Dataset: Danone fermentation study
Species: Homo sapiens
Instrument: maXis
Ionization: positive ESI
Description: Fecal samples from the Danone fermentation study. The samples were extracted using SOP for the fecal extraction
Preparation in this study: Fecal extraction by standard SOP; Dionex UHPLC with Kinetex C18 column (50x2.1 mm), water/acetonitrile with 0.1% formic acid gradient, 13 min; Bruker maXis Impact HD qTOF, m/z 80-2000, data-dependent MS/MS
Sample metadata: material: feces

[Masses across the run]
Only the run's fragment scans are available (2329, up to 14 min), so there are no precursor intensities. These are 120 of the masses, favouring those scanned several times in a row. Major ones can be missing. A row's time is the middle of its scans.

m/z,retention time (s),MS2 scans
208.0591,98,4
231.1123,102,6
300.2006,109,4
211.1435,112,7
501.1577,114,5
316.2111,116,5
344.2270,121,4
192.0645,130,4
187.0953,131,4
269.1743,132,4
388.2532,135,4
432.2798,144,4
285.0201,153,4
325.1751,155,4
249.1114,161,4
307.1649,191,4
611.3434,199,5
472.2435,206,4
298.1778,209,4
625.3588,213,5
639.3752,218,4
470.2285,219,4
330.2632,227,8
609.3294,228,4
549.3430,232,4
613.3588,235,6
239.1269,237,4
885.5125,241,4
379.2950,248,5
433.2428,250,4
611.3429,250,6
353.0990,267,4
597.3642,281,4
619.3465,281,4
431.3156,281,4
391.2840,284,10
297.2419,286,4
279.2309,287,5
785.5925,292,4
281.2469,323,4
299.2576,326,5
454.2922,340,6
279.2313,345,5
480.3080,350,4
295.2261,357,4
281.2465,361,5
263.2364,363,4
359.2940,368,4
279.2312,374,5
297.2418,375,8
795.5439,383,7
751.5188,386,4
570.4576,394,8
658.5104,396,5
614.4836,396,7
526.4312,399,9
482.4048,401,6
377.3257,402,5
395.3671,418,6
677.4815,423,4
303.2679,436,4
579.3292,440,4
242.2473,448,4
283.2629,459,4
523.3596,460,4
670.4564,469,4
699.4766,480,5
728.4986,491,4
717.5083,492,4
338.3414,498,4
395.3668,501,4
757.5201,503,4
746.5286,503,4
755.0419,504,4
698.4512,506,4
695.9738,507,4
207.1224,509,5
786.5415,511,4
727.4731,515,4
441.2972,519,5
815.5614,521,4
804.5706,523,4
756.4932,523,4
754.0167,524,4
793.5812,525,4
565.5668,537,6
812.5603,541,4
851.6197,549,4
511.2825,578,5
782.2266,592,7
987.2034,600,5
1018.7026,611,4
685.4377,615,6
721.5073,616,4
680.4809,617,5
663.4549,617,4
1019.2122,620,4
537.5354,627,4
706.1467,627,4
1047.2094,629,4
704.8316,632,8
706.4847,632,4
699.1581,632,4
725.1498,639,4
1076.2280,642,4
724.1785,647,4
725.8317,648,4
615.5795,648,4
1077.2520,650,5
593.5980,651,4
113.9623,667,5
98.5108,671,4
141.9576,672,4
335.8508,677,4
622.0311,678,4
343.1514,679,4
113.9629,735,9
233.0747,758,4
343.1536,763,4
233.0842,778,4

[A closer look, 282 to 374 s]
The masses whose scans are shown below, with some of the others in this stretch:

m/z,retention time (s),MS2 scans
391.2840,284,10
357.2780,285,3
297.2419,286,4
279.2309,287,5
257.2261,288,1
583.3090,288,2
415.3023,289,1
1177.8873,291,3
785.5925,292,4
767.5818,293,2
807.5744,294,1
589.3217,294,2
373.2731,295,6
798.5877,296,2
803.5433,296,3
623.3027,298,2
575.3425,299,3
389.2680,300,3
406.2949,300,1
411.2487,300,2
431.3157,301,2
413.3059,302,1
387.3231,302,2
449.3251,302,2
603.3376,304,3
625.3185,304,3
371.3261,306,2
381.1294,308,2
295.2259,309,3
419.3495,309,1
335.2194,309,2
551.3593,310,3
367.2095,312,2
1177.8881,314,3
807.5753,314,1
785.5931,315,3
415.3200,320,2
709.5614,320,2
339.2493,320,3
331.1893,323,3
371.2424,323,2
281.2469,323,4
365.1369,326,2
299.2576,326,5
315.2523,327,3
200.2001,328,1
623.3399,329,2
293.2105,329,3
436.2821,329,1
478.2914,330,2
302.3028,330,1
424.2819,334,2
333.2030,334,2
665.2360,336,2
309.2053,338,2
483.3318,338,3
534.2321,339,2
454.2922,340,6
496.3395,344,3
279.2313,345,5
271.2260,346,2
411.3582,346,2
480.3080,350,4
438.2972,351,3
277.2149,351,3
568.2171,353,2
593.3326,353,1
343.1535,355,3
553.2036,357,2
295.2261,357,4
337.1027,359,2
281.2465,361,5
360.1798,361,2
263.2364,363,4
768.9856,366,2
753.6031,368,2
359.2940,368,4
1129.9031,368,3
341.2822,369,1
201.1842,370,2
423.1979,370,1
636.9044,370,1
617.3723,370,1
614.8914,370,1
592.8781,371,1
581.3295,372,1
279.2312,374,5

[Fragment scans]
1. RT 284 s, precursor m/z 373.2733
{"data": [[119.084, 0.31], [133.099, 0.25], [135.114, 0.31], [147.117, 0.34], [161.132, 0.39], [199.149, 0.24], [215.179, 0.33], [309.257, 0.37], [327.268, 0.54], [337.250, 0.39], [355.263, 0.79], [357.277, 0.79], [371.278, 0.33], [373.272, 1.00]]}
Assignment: The ion is C24H37O3+.

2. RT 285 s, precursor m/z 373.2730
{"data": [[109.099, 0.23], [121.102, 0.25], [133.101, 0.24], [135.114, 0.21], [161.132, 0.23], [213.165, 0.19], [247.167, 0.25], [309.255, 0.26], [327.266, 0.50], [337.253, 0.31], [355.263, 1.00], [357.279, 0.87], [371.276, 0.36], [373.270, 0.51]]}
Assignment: The ion is C24H37O3+.

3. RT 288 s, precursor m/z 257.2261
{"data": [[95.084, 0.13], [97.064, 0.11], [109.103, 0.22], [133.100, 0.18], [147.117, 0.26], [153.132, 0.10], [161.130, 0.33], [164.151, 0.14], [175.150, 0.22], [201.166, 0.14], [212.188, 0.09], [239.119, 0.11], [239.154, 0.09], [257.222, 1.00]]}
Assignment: Fragments with one fitting formula: 133.100 C10H13+. No formula scored well. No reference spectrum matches.

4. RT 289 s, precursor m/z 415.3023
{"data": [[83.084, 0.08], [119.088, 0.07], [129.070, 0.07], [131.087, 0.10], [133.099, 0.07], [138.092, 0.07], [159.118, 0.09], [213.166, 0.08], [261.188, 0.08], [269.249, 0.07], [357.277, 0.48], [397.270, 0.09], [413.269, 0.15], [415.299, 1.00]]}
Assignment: Best ion formula, uncertain: C21H44NaO6+. This spectrum alone may not be enough to confirm it.

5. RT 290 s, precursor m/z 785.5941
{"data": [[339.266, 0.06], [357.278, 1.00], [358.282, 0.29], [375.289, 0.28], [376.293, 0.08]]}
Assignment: Best ion formula, uncertain: C48H81O8+. This scan alone may not settle the call.

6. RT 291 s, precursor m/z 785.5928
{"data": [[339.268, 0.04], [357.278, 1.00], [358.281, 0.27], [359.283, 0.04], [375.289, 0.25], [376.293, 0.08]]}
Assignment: The ion is C48H81O8+. This scan alone may not settle the call.

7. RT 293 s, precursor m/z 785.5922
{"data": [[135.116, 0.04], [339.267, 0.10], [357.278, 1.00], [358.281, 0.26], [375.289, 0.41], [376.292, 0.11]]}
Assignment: The ion is C48H81O8+. This scan alone may not settle the call.

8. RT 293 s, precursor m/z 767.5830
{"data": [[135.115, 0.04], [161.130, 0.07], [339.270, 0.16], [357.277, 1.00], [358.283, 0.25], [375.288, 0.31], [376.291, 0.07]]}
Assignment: Ion C48H79O7+, likely [M+H]+ of C48H78O7; structure open. Class: Steroids and steroid derivatives.
Ranked candidates for C48H78O7 [M+H]+: CC(CCC(=O)OC1CCC2(C)C(C1)CC(O)C1C2CCC2(C)C(C(C)CCC(=O)O)CCC12)C1CCC2C3C(O)CC4CC(O)CCC4(C)C3CCC12C, p=0.12; CC(CCC(=O)OC1CCC2(C)C(CCC3C2CC(O)C2(C)C(C(C)CCC(=O)O)CCC32)C1)C1CCC2C3CCC4CC(O)CCC4(C)C3CC(O)C12C, p=0.08; CC(CCC(=O)O)C1CCC2C3C(O)CC4CC(OC(=O)CCC(C)C5CCC6C7CCC8CC(O)CCC8(C)C7CC(O)C56C)CCC4(C)C3CCC12C, p=0.03; CC(CCC(=O)OC1CCC2(C)C(C1)CC(O)C1C2CCC2(C)C(C(C)CCC(=O)O)CCC12)C1CCC2C3CC(O)C4CC(O)CCC4(C)C3CCC12C, p=0.03; CC(CCC(=O)OC1CC2CC(O)CCC2(C)C2CCC3(C)C(C(C)CCC(=O)O)CCC3C12)C1CCC2C3C(O)CC4CC(O)CCC4(C)C3CCC12C, p=0.03; not listed, p=0.71
Fragment ions: 135.115 C10H15+; 161.130 C12H17+; 357.277 C24H37O2+; 375.288 C24H39O3+

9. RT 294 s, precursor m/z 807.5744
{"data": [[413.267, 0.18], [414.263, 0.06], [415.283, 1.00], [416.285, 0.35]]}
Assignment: The ion is C48H80NaO8+. Class: Steroids and steroid derivatives.
Fragment ions: 413.267 C26H37O4+; 415.283 C26H39O4+

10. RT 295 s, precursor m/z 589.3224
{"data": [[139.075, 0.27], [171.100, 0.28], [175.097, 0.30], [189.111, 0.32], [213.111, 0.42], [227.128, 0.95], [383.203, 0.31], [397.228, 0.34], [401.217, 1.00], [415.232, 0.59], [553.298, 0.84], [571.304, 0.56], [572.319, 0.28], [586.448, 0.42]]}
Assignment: The ion is C29H49O12+. This scan alone may not settle the call.

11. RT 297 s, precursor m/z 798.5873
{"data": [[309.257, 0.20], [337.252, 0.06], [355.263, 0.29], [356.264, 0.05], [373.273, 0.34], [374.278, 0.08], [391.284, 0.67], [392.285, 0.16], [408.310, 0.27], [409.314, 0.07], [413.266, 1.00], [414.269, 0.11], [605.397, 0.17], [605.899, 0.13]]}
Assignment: The ion is C48H80NO8+. This ion alone may not settle the call.
Fragment ions: 373.273 C27H35N+•; 391.284 C27H37NO+•; 413.266 C26H37O4+; 605.397 C35H57O8+

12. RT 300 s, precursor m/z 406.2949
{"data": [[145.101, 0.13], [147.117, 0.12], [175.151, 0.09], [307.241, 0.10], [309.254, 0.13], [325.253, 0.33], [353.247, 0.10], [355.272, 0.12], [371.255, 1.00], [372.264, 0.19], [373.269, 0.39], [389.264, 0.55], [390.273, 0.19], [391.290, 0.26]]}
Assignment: The ion is C24H40NO4+.
Ranked candidates for C24H36O4 [M+NH4]+: 3,12-Diketocholanic acid, CC(CCC(=O)O)C1CCC2C3CCC4CC(=O)CCC4(C)C3CC(=O)C12C, p=0.25; 3,7-Diketocholanic acid, CC(CCC(=O)O)C1CCC2C3C(=O)CC4CC(=O)CCC4(C)C3CCC12C, p=0.11; 3,6-Diketocholanic acid, CC(CCC(=O)O)C1CCC2C3CC(=O)C4CC(=O)CCC4(C)C3CCC12C, p=0.03; not listed, p=0.61
Fragment ions: 145.101 C11H13+; 147.117 C11H15+; 309.254 C23H33+; 371.255 C24H35O3+; 372.264 C24H36O3+•; 389.264 C24H37O4+; 390.273 C24H38O4+•

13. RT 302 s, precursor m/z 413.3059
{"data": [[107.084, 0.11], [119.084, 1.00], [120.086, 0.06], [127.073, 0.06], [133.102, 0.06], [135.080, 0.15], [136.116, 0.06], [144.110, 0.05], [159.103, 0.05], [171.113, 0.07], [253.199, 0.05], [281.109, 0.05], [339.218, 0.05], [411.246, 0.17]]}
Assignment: Fragments with one fitting formula: 135.080 C9H11O+, 107.084 C8H11+. No formula scored well. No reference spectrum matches.

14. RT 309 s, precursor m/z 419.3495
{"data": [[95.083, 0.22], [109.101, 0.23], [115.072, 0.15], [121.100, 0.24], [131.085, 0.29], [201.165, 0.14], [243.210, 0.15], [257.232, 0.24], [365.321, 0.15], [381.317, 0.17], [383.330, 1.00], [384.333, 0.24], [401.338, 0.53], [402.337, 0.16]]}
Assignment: Best ion formula, uncertain: C27H47O3+. This scan alone may not settle the call.

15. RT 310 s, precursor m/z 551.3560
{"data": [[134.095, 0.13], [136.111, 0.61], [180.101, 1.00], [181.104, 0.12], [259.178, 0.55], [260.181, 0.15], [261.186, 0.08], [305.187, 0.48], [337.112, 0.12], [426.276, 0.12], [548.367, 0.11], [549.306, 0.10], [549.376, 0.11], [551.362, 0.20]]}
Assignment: Fragments with one fitting formula: 136.111 C9H14N+, 134.095 C9H12N+. No formula scored well. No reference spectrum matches.

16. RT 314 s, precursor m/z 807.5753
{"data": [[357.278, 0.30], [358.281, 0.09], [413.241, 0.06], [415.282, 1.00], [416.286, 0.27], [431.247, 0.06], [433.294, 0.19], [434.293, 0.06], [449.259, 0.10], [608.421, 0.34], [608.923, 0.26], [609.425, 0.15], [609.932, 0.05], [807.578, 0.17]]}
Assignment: The ion is C48H80NaO8+. Class: Steroids and steroid derivatives.
Fragment ions: 357.278 C24H37O2+; 415.282 C26H39O4+; 807.578 C48H80NaO8+ (precursor)

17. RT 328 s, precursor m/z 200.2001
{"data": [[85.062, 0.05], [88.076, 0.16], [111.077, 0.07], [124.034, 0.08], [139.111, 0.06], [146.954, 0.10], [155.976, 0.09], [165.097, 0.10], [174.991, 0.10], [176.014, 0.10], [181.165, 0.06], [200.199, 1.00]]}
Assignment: Ion C12H26NO+, likely [M+H]+ of C12H25NO; structure open.

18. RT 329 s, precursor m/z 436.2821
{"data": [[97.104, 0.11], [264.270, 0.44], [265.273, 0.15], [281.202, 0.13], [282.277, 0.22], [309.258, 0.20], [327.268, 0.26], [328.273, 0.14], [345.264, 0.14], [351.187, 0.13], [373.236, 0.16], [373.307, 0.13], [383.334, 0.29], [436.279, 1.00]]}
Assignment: Best ion formula, uncertain: C21H43NO6P+.

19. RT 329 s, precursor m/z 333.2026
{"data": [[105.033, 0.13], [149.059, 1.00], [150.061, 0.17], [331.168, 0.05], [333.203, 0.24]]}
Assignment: Ion C18H30NaO4+, likely [M+Na]+ of C18H30O4; structure open. This ion alone may not settle the call.
Fragment ions: 105.033 C7H5O+; 149.059 C9H9O2+; 333.203 C18H30NaO4+ (precursor)

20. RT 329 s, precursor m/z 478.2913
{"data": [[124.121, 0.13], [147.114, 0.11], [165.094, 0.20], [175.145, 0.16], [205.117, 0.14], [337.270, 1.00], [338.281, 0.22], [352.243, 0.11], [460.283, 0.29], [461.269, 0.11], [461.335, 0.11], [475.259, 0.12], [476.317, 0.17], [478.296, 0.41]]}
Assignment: lysophosphatidylethanolamine; LPE 18:2; C23H44NO7P; [M+H]+.
Fragment ions: 337.270 C21H37O3+

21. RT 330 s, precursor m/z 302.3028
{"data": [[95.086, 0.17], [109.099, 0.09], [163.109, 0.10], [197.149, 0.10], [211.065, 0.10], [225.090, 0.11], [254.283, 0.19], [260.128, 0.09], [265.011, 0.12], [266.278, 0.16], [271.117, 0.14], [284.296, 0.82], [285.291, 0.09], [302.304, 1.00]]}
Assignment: No formula scored well. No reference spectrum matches.

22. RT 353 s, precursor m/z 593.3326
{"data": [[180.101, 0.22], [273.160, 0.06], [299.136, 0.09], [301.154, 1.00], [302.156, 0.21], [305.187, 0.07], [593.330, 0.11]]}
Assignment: Ion C33H45N4O6+, likely [M+H]+ of C33H44N4O6; structure open. Class: Tetrapyrroles and derivatives.
Ranked candidates for C33H44N4O6 [M+H]+: Urobilinogen, CCC1=C(C)C(Cc2[nH]c(Cc3[nH]c(CC4NC(=O)C(C)=C4CC)c(C)c3CCC(=O)O)c(CCC(=O)O)c2C)NC1=O, p=0.45; not listed, p=0.55
Fragment ions: 180.101 C10H14NO2+; 299.136 C17H19N2O3+; 301.154 C17H21N2O3+; 593.330 C33H45N4O6+ (precursor)

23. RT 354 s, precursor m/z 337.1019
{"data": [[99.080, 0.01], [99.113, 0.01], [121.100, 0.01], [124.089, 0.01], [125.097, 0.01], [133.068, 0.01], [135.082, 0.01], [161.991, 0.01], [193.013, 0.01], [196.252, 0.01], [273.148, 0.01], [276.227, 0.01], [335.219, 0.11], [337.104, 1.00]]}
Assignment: Fragments with one fitting formula: 121.100 C9H13+, 99.080 C6H11O+. No formula scored well. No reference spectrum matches.

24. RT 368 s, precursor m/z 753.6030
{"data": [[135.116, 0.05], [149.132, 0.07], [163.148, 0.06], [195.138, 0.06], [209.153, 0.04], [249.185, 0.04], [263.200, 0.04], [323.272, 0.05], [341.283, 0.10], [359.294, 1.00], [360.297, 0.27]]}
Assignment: The ion is C48H81O6+. This scan alone may not settle the call.

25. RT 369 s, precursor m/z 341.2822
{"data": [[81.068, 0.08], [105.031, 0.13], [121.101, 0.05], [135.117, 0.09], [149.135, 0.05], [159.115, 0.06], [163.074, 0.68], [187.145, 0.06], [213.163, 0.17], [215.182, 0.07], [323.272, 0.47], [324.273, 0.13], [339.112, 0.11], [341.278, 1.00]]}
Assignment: Fragments with one fitting formula: 159.115 C12H15+. No formula scored well. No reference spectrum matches.

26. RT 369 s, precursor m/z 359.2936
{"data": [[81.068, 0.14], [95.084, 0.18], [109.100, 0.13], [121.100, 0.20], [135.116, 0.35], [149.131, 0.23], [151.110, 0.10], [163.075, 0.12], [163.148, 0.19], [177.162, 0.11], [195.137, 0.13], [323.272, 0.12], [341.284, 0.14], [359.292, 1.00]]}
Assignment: Tentatively Lithocholic acid, CC(CCC(=O)O)C1CCC2C3CCC4CC(O)CCC4(C)C3CCC12C (C24H40O3, [M+H-H2O]+). Class: Steroids and steroid derivatives.
Ranked candidates for C24H40O3 [M+H-H2O]+: Lithocholic acid, CC(CCC(=O)O)C1CCC2C3CCC4CC(O)CCC4(C)C3CCC12C, p=0.52; CC(CCC(=O)O)C1CCC2C3CCC4(O)CCCCC4(C)C3CCC12C, p=0.04; CC(CCC(=O)O)C1CCC2C3CCC4CCCC(O)C4(C)C3CCC12C, p=0.04; not listed, p=0.40
Fragment ions: 81.068 C6H9+; 95.084 C7H11+; 109.100 C8H13+; 121.100 C9H13+; 135.116 C10H15+; 149.131 C11H17+; 151.110 C10H15O+; 163.075 C10H11O2+; 177.162 C13H21+; 195.137 C12H19O2+; 323.272 C24H35+; 359.292 C24H39O2+ (precursor)

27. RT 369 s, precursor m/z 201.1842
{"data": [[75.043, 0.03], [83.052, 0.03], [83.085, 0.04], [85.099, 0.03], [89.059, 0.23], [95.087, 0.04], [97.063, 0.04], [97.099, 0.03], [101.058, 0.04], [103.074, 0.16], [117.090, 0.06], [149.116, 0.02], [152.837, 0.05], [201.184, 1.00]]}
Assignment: Ion C12H25O2+, likely [M+H]+ of C12H24O2; structure open. Class: Fatty Acyls.
Fragment ions: 75.043 C3H7O2+; 83.085 C6H11+; 97.063 C6H9O+; 103.074 C5H11O2+; 117.090 C6H13O2+; 201.184 C12H25O2+ (precursor)

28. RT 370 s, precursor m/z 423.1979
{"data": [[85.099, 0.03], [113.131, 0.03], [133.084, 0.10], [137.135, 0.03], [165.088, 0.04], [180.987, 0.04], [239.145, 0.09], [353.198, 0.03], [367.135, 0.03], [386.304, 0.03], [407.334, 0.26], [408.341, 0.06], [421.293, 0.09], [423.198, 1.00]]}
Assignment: Best ion formula, uncertain: C20H32NaO8+. This scan alone may not settle the call.

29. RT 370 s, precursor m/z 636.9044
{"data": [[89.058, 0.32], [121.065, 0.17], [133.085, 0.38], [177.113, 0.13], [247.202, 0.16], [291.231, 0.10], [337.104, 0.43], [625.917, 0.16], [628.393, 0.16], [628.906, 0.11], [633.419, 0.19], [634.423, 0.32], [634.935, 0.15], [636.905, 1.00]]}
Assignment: Fragments with one fitting formula: 133.085 C6H13O3+, 121.065 C8H9O+. Commonly read as 133.085 (polyethylene glycol unit), though other structures fit. No formula scored well. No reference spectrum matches.

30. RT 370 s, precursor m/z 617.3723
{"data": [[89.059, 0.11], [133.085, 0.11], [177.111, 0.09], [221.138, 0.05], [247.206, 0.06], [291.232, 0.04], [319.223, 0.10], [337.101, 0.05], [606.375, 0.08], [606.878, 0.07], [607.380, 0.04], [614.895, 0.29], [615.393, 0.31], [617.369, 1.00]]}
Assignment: Fragments with one fitting formula: 133.085 C6H13O3+, 89.059 C4H9O2+. Commonly read as 133.085 (polyethylene glycol unit), 89.059 (polyethylene glycol unit), though other structures fit. No formula scored well. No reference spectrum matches.

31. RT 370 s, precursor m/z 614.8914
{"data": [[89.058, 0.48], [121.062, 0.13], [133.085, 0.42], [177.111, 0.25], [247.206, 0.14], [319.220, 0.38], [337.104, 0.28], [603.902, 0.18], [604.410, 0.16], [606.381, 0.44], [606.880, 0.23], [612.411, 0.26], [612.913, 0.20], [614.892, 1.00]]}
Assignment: No formula scored well. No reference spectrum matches.

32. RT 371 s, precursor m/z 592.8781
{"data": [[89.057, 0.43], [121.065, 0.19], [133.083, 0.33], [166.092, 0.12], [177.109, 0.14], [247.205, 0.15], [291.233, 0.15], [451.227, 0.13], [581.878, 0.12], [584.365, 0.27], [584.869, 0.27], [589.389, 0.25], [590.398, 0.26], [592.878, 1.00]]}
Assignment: No formula scored well. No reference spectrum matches.

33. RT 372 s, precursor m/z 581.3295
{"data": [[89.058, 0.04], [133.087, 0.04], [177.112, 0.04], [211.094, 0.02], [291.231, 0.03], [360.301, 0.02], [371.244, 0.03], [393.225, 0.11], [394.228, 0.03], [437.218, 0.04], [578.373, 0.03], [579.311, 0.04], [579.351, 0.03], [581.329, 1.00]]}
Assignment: No formula scored well. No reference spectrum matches.

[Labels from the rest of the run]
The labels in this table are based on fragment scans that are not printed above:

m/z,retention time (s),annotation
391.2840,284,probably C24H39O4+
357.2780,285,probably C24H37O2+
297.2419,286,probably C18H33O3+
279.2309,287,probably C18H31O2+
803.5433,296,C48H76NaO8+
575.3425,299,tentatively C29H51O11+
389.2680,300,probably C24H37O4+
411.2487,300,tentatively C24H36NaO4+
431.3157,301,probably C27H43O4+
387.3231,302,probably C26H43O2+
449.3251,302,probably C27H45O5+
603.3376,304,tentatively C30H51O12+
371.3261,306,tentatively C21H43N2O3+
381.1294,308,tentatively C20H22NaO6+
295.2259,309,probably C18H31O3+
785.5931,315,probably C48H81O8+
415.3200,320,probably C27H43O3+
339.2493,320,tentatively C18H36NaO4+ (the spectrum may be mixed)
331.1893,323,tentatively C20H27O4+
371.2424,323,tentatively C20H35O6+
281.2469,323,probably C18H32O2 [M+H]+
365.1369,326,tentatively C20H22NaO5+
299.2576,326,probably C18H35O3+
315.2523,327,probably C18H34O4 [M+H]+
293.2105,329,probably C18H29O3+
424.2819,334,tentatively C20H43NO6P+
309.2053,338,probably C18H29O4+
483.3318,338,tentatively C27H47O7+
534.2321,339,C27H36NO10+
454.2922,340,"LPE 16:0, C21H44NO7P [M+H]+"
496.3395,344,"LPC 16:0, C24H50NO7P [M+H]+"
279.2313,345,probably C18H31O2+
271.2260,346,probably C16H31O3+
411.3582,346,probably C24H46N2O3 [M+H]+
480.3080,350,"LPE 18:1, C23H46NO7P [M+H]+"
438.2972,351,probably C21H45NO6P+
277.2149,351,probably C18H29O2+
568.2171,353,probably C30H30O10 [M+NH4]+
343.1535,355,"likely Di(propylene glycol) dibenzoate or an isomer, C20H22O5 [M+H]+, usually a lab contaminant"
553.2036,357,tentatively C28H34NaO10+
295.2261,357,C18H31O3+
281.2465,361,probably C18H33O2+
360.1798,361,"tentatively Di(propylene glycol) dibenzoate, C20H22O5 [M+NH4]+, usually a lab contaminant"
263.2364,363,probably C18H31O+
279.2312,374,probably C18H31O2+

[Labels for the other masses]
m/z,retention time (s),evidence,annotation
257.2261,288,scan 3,no label
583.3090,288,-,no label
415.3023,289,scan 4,tentatively C21H44NaO6+
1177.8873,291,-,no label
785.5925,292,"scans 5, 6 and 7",tentatively C48H81O8+
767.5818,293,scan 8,probably C48H78O7 [M+H]+
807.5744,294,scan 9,C48H80NaO8+
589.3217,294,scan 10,probably C29H49O12+
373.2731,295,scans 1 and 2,probably C24H37O3+
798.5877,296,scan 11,probably C48H80NO8+
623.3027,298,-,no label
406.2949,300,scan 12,C24H40NO4+
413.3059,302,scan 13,no label
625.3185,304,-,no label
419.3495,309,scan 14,tentatively C27H47O3+
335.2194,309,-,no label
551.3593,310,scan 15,no label
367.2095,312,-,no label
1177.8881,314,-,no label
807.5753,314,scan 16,C48H80NaO8+
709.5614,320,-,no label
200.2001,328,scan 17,probably C12H25NO [M+H]+
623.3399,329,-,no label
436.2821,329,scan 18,tentatively C21H43NO6P+
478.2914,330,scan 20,"LPE 18:2, C23H44NO7P [M+H]+"
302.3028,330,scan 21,no label
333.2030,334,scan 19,probably C18H30O4 [M+Na]+
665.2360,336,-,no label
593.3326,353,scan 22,probably C33H44N4O6 [M+H]+
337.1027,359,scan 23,no label
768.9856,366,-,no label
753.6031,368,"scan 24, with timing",probably [2M+H]+ of the molecule that gives 359.2940 (tentatively Lithocholic acid)
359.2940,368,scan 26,"tentatively Lithocholic acid, C24H40O3 [M+H-H2O]+"
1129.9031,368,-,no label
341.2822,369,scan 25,no label
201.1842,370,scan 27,probably C12H24O2 [M+H]+
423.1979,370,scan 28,tentatively C20H32NaO8+
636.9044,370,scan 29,no label
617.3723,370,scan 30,no label
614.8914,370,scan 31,no label
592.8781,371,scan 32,no label
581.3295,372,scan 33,no label

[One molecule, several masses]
- At 368 s, 2 masses probably come from one molecule, tentatively Lithocholic acid (C24H40O3): 359.2940 [M+H-H2O]+ and 753.6031 [2M+H]+.